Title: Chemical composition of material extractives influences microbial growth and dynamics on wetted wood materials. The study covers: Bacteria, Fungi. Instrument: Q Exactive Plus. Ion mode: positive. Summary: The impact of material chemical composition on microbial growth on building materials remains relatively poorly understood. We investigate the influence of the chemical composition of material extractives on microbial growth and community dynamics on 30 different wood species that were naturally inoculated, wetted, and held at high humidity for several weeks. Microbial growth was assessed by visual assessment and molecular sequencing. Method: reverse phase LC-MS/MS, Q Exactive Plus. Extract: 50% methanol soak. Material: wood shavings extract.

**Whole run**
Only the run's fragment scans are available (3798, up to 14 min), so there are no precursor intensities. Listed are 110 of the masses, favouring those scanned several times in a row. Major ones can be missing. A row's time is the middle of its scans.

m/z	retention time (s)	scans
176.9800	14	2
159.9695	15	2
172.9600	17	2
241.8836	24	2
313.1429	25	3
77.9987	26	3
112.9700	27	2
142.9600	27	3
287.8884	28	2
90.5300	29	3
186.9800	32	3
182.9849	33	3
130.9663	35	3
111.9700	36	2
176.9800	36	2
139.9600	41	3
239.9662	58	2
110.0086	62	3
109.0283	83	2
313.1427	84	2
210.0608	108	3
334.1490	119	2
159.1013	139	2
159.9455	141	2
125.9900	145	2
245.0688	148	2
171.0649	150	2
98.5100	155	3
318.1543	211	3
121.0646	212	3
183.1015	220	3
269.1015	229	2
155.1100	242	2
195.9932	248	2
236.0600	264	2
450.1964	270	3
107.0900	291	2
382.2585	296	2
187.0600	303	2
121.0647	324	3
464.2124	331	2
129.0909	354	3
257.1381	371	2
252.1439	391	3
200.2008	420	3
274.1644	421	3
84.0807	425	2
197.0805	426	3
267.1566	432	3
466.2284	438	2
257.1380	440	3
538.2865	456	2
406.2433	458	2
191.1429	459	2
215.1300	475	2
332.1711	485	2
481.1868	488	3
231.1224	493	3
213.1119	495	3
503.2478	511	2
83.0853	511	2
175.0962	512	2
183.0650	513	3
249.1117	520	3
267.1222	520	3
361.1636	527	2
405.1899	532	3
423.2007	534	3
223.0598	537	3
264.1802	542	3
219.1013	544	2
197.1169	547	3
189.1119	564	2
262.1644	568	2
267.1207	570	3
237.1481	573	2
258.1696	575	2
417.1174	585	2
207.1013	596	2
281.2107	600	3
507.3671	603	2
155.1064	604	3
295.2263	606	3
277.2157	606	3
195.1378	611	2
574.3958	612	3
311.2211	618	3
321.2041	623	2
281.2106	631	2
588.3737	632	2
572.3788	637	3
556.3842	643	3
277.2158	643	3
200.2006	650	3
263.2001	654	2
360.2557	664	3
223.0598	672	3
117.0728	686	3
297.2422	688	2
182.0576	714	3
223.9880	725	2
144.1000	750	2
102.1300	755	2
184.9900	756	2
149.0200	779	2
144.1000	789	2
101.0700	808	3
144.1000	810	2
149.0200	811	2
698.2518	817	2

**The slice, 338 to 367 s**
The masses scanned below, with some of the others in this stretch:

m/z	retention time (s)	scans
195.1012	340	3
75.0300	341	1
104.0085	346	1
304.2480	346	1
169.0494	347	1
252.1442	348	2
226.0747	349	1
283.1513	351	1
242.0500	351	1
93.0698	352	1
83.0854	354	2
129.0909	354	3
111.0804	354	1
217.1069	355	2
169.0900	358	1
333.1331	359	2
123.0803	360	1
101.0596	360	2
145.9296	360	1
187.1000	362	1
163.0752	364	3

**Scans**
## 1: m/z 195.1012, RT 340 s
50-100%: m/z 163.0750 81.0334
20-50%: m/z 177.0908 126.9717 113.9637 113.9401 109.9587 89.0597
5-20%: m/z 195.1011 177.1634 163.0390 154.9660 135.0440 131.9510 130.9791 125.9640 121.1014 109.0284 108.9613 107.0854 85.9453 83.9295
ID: C11H15O3+; most likely C11H14O3 as [M+H]+. No structure assigned.
Peak assignments: 195.1011 = C11H15O3+ (precursor); 177.0908 = C11H13O2+ loss of H2O; 163.0750 = C10H11O2+ loss of CH4O; 135.0440 = C8H7O2+ loss of C3H8O; 121.1014 = C9H13+ loss of C2H2O3; 109.0284 = C6H5O2+ loss of C5H10O; 107.0854 = C8H11+ loss of C3H4O3; 81.0334 = C5H5O+

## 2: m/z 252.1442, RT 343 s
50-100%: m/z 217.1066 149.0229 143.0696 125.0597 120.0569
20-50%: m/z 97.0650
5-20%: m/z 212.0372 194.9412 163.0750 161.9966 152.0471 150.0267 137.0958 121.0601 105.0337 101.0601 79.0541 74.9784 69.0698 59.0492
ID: C10H22NO6+; most likely C10H18O6 as [M+NH4]+. No structure assigned.
Peak assignments: 217.1066 = C10H17O5+ loss of H2O + NH3; 163.0750 = C10H11O2+; 143.0696 = C7H11O3+; 137.0958 = C9H13O+; 125.0597 = C7H9O2+; 120.0569 = C8H8O+•; 105.0337 = C7H5O+; 101.0601 = C5H9O2+; 97.0650 = C6H9O+; 79.0541 = C6H7+; 69.0698 = C5H9+; 59.0492 = C3H7O+
Structure candidates for C10H18O6 [M+NH4]+, most likely first: 7-(2,3-dihydroxypropoxy)-7-oxoheptanoic acid, O=C(O)CCCCCC(=O)OCC(O)CO (in silico): 9%; O=C(O)CCCCCC(=O)OC(CO)CO (in silico): 5%; other: 86%

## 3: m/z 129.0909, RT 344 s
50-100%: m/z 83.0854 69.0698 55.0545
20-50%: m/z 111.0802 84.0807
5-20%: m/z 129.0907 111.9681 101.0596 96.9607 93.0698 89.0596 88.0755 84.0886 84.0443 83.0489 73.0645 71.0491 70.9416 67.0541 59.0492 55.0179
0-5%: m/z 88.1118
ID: Neutral losses: H2O to 111.0802, CH2O2 to 83.0854, C2H6O to 83.0489, C2H4O2 to 69.0698. Fragments with one fitting formula: 111.0802 C7H11O+, 101.0596 C5H9O2+, 89.0596 C4H9O2+, 88.0755 C4H10NO+, 84.0807 C5H10N+, 84.0443 C4H6NO+, 83.0854 C6H11+, 83.0489 C5H7O+, 71.0491 C4H7O+, 69.0698 C5H9+, 67.0541 C5H7+, 59.0492 C3H7O+, 55.0545 C4H7+, 55.0179 C3H3O+. Possible markers: 84.0807 (lysine or pipecolate immonium), 84.0443 (glutamate or glutamine fragment).

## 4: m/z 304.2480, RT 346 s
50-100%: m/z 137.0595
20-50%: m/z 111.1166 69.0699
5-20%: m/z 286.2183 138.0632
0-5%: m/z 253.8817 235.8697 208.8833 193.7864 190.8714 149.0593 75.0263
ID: [M+NH4]+ of C16H30O4, probably 2,2,4-Trimethyl-1,3-pentadienol diisobutyrate, CC(C)C(=O)OCC(C)(C)C(OC(=O)C(C)C)C(C)C.
Peak assignments: 137.0595 = C8H9O2+; 111.1166 = C8H15+; 69.0699 = C5H9+
Structure candidates for C16H30O4 [M+NH4]+, most likely first: 2,2,4-Trimethyl-1,3-pentadienol diisobutyrate, CC(C)C(=O)OCC(C)(C)C(OC(=O)C(C)C)C(C)C: 85%; other: 15%

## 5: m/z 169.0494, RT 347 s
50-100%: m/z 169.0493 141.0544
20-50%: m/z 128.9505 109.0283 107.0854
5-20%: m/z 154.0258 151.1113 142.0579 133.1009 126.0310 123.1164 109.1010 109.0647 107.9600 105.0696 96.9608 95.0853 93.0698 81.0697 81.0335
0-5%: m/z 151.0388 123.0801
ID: C8H9O4+; most likely C8H8O4 as [M+H]+. No structure assigned.
Peak assignments: 169.0493 = C8H9O4+ (precursor); 154.0258 = C7H6O4+•; 141.0544 = C7H9O3+ loss of CO; 126.0310 = C6H6O3+•; 109.0283 = C6H5O2+ loss of C2H4O2; 81.0697 = C6H9+ loss of C2O4; 81.0335 = C5H5O+ loss of C3H4O3
Structure candidates for C8H8O4 [M+H]+, most likely first: 2,6-Dimethoxyquinone, COC1=CC(=O)C=C(OC)C1=O: 16%; 2,5-Dimethoxy-1,4-benzoquinone, COC1=CC(=O)C(OC)=CC1=O: 10%; 4,5-dimethoxycyclohexa-3,5-diene-1,2-dione, COC1=CC(=O)C(=O)C=C1OC: 4%; 3,5-dimethoxycyclohexa-3,5-diene-1,2-dione, COC1=CC(=O)C(=O)C(OC)=C1: 4%; other: 66%

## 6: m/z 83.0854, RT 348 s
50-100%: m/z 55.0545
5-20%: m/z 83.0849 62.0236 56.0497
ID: Composition C6H11+; not identified further.
Peak assignments: 83.0849 = C6H11+ (precursor); 55.0545 = C4H7+ loss of C2H4

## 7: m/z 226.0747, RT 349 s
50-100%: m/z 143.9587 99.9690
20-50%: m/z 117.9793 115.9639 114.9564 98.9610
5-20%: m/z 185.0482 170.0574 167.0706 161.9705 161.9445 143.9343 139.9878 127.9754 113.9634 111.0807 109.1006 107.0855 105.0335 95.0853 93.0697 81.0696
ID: Fragments with one fitting formula: 111.0807 C7H11O+, 109.1006 C8H13+, 107.0855 C8H11+, 95.0853 C7H11+, 93.0697 C7H9+, 81.0696 C6H9+.

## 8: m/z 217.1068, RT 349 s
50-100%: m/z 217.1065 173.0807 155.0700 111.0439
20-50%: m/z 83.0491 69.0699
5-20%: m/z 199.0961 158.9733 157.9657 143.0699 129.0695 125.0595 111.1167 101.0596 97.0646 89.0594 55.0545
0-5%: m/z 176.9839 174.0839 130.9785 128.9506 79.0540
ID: Composition C10H17O5+; not identified further.
Peak assignments: 217.1065 = C10H17O5+ (precursor); 199.0961 = C10H15O4+ loss of H2O; 173.0807 = C8H13O4+ loss of C2H4O; 155.0700 = C8H11O3+ loss of C2H6O2; 143.0699 = C7H11O3+ loss of C3H6O2; 125.0595 = C7H9O2+ loss of C3H8O3; 111.1167 = C8H15+; 111.0439 = C6H7O2+; 101.0596 = C5H9O2+; 97.0646 = C6H9O+; 89.0594 = C4H9O2+; 83.0491 = C5H7O+; 79.0540 = C6H7+; 69.0699 = C5H9+; 55.0545 = C4H7+

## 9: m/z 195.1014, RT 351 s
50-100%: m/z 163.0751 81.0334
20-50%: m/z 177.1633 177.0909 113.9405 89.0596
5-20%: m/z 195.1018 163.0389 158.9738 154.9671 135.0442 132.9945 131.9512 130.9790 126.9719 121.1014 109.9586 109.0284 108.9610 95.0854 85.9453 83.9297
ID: C11H15O3+; most likely C11H14O3 as [M+H]+. No structure assigned.
Peak assignments: 195.1018 = C11H15O3+ (precursor); 177.0909 = C11H13O2+ loss of H2O; 163.0751 = C10H11O2+ loss of CH4O; 135.0442 = C8H7O2+ loss of C3H8O; 121.1014 = C9H13+ loss of C2H2O3; 109.0284 = C6H5O2+ loss of C5H10O; 95.0854 = C7H11+; 81.0334 = C5H5O+

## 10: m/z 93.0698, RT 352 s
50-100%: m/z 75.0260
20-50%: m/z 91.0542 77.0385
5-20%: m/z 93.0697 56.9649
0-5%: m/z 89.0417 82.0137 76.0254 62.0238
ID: Composition C7H9+; not identified further. Some main peaks are unassigned, so the spectrum may be mixed.

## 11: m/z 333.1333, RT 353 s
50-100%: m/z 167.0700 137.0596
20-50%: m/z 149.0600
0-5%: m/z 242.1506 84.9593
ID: Composition C18H21O6+; not identified further.
Peak assignments: 167.0700 = C9H11O3+; 149.0600 = C9H9O2+; 137.0596 = C8H9O2+

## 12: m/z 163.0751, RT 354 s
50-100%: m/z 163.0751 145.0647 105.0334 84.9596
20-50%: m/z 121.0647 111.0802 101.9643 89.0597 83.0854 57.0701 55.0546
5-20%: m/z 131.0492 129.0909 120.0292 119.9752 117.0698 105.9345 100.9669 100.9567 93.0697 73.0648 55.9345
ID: C10H11O2+; most likely C10H10O2 as [M+H]+. No structure assigned.
Peak assignments: 163.0751 = C10H11O2+ (precursor); 145.0647 = C10H9O+ loss of H2O; 131.0492 = C9H7O+ loss of CH4O; 121.0647 = C8H9O+ loss of C2H2O; 117.0698 = C9H9+ loss of CH2O2; 105.0334 = C7H5O+ loss of C3H6O; 93.0697 = C7H9+ loss of C3H2O2; 55.0546 = C4H7+
Structure candidates for C10H10O2 [M+H]+, most likely first: Benzoylacetone, CC(=O)CC(=O)c1ccccc1: 29%; p-hydroxyphenylbut-3-ene-2-one, CC(=O)C=Cc1ccc(O)cc1: 7%; Allyl benzoate, C=CCOC(=O)c1ccccc1: 4%; other: 60%

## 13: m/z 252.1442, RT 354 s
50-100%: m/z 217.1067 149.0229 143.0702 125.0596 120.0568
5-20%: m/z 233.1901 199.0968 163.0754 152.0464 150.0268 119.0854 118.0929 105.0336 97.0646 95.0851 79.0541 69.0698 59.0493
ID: C10H22NO6+; most likely C10H18O6 as [M+NH4]+. No structure assigned.
Peak assignments: 217.1067 = C10H17O5+ loss of H2O + NH3; 199.0968 = C10H15O4+ loss of 2 H2O + NH3; 163.0754 = C10H11O2+; 143.0702 = C7H11O3+; 125.0596 = C7H9O2+; 120.0568 = C8H8O+•; 119.0854 = C9H11+; 105.0336 = C7H5O+; 97.0646 = C6H9O+; 95.0851 = C7H11+; 79.0541 = C6H7+; 69.0698 = C5H9+; 59.0493 = C3H7O+
Structure candidates for C10H18O6 [M+NH4]+, most likely first: 7-(2,3-dihydroxypropoxy)-7-oxoheptanoic acid, O=C(O)CCCCCC(=O)OCC(O)CO (in silico): 9%; O=C(O)CCCCCC(=O)OC(CO)CO (in silico): 5%; other: 86%

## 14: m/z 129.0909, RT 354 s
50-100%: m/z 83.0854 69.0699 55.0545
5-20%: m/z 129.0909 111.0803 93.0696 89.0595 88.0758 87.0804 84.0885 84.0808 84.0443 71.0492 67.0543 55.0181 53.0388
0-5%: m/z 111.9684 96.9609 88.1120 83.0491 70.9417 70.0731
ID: C7H12O2, seen as [M+H]+. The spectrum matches 5-propyloxolan-2-one, CCCC1CCC(=O)O1 (MSI level 2).
Peak assignments: 129.0909 = C7H13O2+ (precursor); 111.0803 = C7H11O+ loss of H2O; 93.0696 = C7H9+ loss of 2 H2O; 87.0804 = C5H11O+ loss of C2H2O; 83.0854 = C6H11+ loss of CH2O2; 71.0492 = C4H7O+ loss of C3H6O; 69.0699 = C5H9+ loss of C2H4O2; 67.0543 = C5H7+ loss of C2H6O2; 55.0545 = C4H7+ loss of C3H6O2; 55.0181 = C3H3O+ loss of C4H10O; 53.0388 = C4H5+ loss of C3H8O2

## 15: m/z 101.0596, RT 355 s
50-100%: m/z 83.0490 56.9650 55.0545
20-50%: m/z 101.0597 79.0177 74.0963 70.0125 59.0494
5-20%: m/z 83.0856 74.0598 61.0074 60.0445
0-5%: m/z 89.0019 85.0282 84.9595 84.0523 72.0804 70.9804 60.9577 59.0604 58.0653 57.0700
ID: C5H9O2+; most likely C5H8O2 as [M+H]+. No structure assigned.
Peak assignments: 101.0597 = C5H9O2+ (precursor); 83.0490 = C5H7O+ loss of H2O; 59.0494 = C3H7O+ loss of C2H2O; 55.0545 = C4H7+ loss of CH2O2
Structure candidates for C5H8O2 [M+H]+, most likely first: Acetylacetone, CC(=O)CC(C)=O: 13%; 4-Oxopentanal, CC(=O)CCC=O: 11%; Glutaraldehyde, O=CCCCC=O: 7%; 5-valerolactone, O=C1CCCCO1: 6%; other: 63%

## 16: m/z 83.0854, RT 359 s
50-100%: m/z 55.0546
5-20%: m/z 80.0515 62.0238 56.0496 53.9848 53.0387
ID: Composition C6H11+; not identified further.
Peak assignments: 55.0546 = C4H7+ loss of C2H4; 53.0387 = C4H5+ loss of C2H6

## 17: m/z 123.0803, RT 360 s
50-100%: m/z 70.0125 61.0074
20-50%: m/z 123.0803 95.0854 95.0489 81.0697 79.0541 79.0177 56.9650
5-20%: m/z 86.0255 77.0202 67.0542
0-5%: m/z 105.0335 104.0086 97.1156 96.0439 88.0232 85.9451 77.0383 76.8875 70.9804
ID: C8H11O+; most likely C8H10O as [M+H]+. No structure assigned.
Peak assignments: 123.0803 = C8H11O+ (precursor); 95.0854 = C7H11+ loss of CO; 95.0489 = C6H7O+ loss of C2H4; 81.0697 = C6H9+ loss of C2H2O; 79.0541 = C6H7+ loss of C2H4O; 79.0177 = C5H3O+ loss of C3H8; 67.0542 = C5H7+ loss of C3H4O
Structure candidates for C8H10O [M+H]+, most likely first: 1-Phenylethanol, CC(O)c1ccccc1: 5%; 2-Methylbenzyl alcohol, Cc1ccccc1CO: 5%; 3-methylbenzyl alcohol, Cc1cccc(CO)c1: 4%; other: 86%

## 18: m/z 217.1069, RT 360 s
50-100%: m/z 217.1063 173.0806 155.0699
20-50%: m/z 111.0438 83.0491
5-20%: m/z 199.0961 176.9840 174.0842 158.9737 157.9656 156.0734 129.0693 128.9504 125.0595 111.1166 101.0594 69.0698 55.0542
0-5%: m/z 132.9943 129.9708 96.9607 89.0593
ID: Composition C10H17O5+; not identified further.
Peak assignments: 217.1063 = C10H17O5+ (precursor); 199.0961 = C10H15O4+ loss of H2O; 173.0806 = C8H13O4+ loss of C2H4O; 155.0699 = C8H11O3+ loss of C2H6O2; 125.0595 = C7H9O2+ loss of C3H8O3; 111.1166 = C8H15+; 111.0438 = C6H7O2+; 101.0594 = C5H9O2+; 89.0593 = C4H9O2+; 83.0491 = C5H7O+; 69.0698 = C5H9+; 55.0542 = C4H7+

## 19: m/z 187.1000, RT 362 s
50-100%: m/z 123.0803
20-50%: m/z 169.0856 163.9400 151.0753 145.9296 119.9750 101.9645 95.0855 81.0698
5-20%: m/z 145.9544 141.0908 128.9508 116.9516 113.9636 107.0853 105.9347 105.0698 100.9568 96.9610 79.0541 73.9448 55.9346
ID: Fragments with one fitting formula: 107.0853 C8H11+, 95.0855 C7H11+, 81.0698 C6H9+, 79.0541 C6H7+.

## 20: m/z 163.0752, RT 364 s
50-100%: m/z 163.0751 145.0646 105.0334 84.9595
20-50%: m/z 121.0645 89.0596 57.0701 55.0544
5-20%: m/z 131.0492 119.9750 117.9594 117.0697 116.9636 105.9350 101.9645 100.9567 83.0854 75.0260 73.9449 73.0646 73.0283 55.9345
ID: Composition C10H11O2+; not identified further.
Peak assignments: 163.0751 = C10H11O2+ (precursor); 145.0646 = C10H9O+ loss of H2O; 131.0492 = C9H7O+ loss of CH4O; 121.0645 = C8H9O+ loss of C2H2O; 117.0697 = C9H9+ loss of CH2O2; 105.0334 = C7H5O+ loss of C3H6O; 73.0283 = C3H5O2+ loss of C7H6; 55.0544 = C4H7+

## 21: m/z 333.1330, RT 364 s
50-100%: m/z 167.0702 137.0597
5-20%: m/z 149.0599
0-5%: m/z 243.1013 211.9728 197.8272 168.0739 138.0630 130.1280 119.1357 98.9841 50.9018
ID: Composition C18H21O6+; not identified further.
Peak assignments: 167.0702 = C9H11O3+; 149.0599 = C9H9O2+; 137.0597 = C8H9O2+

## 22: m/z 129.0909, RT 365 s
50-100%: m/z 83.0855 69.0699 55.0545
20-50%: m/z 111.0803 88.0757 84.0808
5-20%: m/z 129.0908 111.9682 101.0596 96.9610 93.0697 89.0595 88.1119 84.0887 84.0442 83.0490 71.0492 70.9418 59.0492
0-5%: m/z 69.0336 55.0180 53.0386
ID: Neutral losses: H2O to 111.0803, CH2O2 to 83.0855, C2H4O2 to 69.0699. Fragments with one fitting formula: 111.0803 C7H11O+, 101.0596 C5H9O2+, 89.0595 C4H9O2+, 88.0757 C4H10NO+, 84.0808 C5H10N+, 84.0442 C4H6NO+, 83.0855 C6H11+, 83.0490 C5H7O+, 71.0492 C4H7O+, 69.0699 C5H9+, 59.0492 C3H7O+, 55.0545 C4H7+. Possible markers: 84.0808 (lysine or pipecolate immonium).

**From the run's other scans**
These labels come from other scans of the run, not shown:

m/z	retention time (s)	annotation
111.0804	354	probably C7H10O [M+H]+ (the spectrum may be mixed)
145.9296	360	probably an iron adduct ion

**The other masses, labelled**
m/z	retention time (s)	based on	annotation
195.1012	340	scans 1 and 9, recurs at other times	probably C11H14O3 [M+H]+ (perhaps background, or a peak's tail)
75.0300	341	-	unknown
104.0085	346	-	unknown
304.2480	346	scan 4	likely 2,2,4-Trimethyl-1,3-pentadienol diisobutyrate, C16H30O4 [M+NH4]+, usually a lab contaminant
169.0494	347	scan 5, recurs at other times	probably C8H8O4 [M+H]+ (perhaps background, or a peak's tail)
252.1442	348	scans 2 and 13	probably C10H18O6 [M+NH4]+
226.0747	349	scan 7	unknown
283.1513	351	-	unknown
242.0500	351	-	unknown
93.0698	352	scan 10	probably C7H9+ (the spectrum may be mixed)
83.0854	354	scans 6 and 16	C6H11+
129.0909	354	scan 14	putatively 5-propyloxolan-2-one, C7H12O2 [M+H]+
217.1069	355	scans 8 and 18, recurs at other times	C10H17O5+ (perhaps background, or a peak's tail)
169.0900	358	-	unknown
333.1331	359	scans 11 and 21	C18H21O6+
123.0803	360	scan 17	probably C8H10O [M+H]+
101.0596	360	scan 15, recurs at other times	probably C5H8O2 [M+H]+ (perhaps background, or a peak's tail)
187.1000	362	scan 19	unknown
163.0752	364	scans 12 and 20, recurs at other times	probably C10H10O2 [M+H]+ (perhaps background, or a peak's tail)